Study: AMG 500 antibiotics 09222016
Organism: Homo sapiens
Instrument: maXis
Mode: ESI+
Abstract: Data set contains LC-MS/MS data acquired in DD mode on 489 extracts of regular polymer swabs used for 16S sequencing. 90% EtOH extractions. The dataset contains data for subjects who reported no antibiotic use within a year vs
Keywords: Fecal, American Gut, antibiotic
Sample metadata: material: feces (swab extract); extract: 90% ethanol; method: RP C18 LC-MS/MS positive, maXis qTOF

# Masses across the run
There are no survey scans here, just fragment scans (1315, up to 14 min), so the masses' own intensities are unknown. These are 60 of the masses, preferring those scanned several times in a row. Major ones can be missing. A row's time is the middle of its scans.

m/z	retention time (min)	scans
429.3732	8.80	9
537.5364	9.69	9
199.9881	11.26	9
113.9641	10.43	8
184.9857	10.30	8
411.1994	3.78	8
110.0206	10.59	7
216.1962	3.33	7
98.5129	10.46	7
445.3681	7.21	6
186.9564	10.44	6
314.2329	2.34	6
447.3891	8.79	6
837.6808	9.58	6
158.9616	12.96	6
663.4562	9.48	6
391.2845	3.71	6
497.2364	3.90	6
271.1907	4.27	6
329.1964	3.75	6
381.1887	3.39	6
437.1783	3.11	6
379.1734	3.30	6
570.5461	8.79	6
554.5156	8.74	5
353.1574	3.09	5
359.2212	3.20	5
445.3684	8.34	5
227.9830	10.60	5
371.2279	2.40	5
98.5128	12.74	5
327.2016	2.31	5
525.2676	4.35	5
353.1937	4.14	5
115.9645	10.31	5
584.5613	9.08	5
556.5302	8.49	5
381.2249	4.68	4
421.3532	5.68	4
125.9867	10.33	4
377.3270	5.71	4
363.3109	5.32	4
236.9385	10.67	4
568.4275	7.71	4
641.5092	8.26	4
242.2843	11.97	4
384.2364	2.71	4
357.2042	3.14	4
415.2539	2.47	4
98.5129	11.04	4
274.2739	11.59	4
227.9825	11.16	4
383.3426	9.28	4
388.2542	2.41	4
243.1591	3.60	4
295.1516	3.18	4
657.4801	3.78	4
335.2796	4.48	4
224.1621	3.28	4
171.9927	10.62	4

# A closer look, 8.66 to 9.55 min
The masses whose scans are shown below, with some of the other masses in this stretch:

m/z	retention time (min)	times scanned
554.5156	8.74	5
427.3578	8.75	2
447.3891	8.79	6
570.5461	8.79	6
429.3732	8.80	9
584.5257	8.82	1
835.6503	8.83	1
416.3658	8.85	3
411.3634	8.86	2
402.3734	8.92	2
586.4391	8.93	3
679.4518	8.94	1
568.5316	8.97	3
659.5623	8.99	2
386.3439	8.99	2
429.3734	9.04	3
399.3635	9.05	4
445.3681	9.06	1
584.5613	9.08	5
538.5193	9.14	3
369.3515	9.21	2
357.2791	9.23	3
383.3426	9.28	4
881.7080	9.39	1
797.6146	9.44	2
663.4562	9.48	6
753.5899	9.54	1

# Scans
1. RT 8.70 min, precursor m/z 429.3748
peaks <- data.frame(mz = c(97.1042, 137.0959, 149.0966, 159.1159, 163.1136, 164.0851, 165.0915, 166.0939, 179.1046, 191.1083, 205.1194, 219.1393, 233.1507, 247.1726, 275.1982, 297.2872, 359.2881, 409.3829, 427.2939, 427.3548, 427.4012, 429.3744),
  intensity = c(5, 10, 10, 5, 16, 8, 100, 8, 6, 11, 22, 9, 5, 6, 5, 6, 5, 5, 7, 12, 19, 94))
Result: Tentative composition C29H49O2+. Confidence 0.60.
Peak assignments: m/z 137.0959 C9H13O+ | m/z 149.0966 C10H13O+ | m/z 165.0915 C10H13O2+ | m/z 219.1393 C14H19O2+ | m/z 429.3744 precursor

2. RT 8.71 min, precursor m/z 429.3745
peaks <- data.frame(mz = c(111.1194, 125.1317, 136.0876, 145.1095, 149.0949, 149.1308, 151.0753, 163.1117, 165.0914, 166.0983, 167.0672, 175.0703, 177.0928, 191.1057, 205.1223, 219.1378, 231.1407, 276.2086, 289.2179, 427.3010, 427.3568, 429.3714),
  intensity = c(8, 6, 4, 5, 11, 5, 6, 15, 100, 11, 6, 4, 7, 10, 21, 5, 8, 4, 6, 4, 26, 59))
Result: Tentative composition C29H49O2+. Confidence 0.88.
Peak assignments: m/z 125.1317 C9H17+ | m/z 151.0753 C9H11O2+ | m/z 163.1117 C11H15O+ | m/z 165.0914 C10H13O2+ | m/z 166.0983 C10H14O2+• | m/z 191.1057 C12H15O2+ | m/z 205.1223 C13H17O2+ | m/z 219.1378 C14H19O2+ | m/z 289.2179 C19H29O2+ | m/z 429.3714 precursor

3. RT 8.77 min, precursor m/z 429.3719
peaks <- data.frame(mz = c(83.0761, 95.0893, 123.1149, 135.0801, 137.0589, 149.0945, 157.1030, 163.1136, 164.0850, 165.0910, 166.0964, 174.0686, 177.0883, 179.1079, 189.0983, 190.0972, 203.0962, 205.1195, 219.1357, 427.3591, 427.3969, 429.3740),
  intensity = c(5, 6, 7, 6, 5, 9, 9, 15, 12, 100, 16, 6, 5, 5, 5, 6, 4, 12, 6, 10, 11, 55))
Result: The ion is C29H49O2+. Confidence 0.99.
Peak assignments: m/z 135.0801 C9H11O+ | m/z 137.0589 C8H9O2+ | m/z 165.0910 C10H13O2+ | m/z 179.1079 C11H15O2+ | m/z 429.3740 precursor

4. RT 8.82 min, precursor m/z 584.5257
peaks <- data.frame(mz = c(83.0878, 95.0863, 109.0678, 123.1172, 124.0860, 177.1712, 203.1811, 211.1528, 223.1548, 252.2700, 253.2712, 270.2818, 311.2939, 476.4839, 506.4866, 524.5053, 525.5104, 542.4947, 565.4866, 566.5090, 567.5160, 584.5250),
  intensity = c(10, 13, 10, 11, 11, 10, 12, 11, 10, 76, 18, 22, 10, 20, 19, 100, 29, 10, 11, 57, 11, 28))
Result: Tentative composition C35H70NO5+. Confidence 0.84.
Peak assignments: m/z 95.0863 C7H11+ | m/z 123.1172 C9H15+ | m/z 203.1811 C15H23+ | m/z 223.1548 C10H23O5+ | m/z 252.2700 C17H34N+ | m/z 311.2939 C20H39O2+ | m/z 476.4839 C32H62NO+ | m/z 524.5053 C33H66NO3+ | m/z 584.5250 precursor

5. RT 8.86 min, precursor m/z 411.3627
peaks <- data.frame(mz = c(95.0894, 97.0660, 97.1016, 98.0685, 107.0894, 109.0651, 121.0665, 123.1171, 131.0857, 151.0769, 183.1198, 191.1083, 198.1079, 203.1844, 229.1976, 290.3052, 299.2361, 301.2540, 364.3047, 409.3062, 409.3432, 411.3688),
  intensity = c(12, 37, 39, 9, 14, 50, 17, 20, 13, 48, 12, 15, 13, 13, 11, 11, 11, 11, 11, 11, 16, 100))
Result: Fragments with one fitting formula: 131.0857 C10H11+, 123.1171 C9H15+, 97.1016 C7H13+, 97.0660 C6H9O+. No formula scored well. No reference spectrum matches.

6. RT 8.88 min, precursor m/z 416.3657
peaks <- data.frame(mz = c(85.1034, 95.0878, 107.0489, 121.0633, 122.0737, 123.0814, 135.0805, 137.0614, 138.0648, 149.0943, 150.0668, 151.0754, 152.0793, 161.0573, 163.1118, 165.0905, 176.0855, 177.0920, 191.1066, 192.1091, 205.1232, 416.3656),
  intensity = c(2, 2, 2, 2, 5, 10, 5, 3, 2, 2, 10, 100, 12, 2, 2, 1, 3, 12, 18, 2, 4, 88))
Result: Fragments with one fitting formula: 123.0814 C8H11O+. Candidate ion formulas, none certain: C24H51NO2P+ 0.09. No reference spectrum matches.

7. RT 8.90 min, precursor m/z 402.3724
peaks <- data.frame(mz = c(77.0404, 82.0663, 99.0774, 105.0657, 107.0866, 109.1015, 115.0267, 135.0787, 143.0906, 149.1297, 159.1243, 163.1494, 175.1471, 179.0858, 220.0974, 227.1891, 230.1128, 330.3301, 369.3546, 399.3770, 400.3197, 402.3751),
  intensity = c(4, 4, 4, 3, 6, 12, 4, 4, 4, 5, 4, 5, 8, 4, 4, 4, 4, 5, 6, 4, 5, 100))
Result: Tentative composition C27H48NO+.

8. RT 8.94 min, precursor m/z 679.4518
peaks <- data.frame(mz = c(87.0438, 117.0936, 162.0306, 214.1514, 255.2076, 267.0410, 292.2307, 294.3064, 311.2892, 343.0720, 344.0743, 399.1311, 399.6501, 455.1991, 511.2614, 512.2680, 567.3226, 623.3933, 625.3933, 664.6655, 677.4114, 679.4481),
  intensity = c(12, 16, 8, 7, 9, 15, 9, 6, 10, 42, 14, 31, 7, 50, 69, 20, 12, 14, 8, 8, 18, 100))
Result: Precursor loses C4H8 to 623.3933. Fragments with one fitting formula: 87.0438 C4H7O2+. No formula scored well. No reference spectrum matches.

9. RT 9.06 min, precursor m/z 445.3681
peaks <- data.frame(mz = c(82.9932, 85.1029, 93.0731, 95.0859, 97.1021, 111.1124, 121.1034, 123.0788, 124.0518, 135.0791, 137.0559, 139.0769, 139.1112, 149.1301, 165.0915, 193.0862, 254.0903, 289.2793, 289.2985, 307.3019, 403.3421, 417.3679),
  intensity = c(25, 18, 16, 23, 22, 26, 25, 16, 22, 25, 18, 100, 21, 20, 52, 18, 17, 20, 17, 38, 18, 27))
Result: Tentative composition C29H49O3+. Some main peaks are unassigned, so the spectrum may be mixed.

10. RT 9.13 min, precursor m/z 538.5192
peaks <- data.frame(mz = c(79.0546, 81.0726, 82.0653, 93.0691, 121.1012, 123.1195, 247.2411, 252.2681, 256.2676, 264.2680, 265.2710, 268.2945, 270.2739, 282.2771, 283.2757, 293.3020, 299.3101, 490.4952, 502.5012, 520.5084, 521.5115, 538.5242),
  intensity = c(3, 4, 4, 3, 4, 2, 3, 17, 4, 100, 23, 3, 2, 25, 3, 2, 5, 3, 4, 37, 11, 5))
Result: [M+H]+ of Cer 18:1;O2/16:0, C34H67NO3 (rule-based lipid annotation).
Peak assignments: m/z 121.1012 C9H13+ | m/z 252.2681 C17H34N+ | m/z 264.2680 C18H34N+ | m/z 520.5084 C34H66NO2+ | m/z 538.5242 precursor

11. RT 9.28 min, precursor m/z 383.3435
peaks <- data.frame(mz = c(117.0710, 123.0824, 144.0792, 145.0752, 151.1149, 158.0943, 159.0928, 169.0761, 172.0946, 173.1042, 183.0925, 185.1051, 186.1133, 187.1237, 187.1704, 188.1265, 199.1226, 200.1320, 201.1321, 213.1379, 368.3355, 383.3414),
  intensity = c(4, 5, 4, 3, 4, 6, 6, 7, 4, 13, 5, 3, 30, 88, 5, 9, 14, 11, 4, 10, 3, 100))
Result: Tentative composition C26H43N2+. A better scan would help confirm this. Confidence 0.89.
Peak assignments: m/z 117.0710 C9H9+ | m/z 159.0928 C10H11N2+ | m/z 187.1237 C12H15N2+ | m/z 199.1226 C13H15N2+ | m/z 200.1320 C13H16N2+• | m/z 213.1379 C14H17N2+ | m/z 383.3414 precursor

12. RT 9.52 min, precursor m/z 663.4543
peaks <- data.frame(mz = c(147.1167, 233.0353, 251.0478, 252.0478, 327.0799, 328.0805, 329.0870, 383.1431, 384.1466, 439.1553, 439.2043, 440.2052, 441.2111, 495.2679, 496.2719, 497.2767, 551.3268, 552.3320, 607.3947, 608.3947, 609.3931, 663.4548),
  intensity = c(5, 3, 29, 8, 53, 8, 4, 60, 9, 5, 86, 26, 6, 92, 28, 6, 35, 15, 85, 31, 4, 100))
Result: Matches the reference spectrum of Tris(2,4-di-tert-butylphenyl)phosphate. Formula C42H63O4P, ion [M+H]+, structure CC(C)(C)c1ccc(OP(=O)(Oc2ccc(C(C)(C)C)cc2C(C)(C)C)Oc2ccc(C(C)(C)C)cc2C(C)(C)C)c(C(C)(C)C)c1. (Organic acids and derivatives / Organic phosphoric acids and derivatives).
Peak assignments: m/z 383.1431 C22H24O4P+ | m/z 439.2043 C26H32O4P+ | m/z 495.2679 C30H40O4P+ | m/z 551.3268 C34H48O4P+ | m/z 607.3947 C38H56O4P+ | m/z 663.4548 precursor

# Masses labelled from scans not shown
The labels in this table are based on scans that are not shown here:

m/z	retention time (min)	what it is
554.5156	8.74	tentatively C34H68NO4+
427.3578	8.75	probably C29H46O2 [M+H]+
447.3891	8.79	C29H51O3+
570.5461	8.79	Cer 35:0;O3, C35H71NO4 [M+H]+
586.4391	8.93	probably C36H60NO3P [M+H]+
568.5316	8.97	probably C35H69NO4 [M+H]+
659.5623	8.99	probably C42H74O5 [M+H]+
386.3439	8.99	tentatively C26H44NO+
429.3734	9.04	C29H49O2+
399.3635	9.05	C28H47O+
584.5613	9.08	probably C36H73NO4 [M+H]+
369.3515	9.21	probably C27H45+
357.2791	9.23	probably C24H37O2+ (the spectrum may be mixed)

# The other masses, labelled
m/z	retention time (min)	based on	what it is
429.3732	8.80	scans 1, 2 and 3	tentatively C29H49O2+
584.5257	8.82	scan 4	tentatively C35H70NO5+
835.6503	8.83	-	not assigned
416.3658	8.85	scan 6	not assigned
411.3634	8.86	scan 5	not assigned
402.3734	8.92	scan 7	tentatively C27H48NO+
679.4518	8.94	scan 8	not assigned
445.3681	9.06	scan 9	tentatively C29H49O3+ (the spectrum may be mixed)
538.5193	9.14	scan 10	Cer 18:1;O2/16:0, C34H67NO3 [M+H]+
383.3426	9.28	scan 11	tentatively C26H43N2+
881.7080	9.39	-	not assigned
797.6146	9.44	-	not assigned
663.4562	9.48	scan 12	putatively Tris(2,4-di-tert-butylphenyl)phosphate, C42H63O4P [M+H]+, usually a lab contaminant
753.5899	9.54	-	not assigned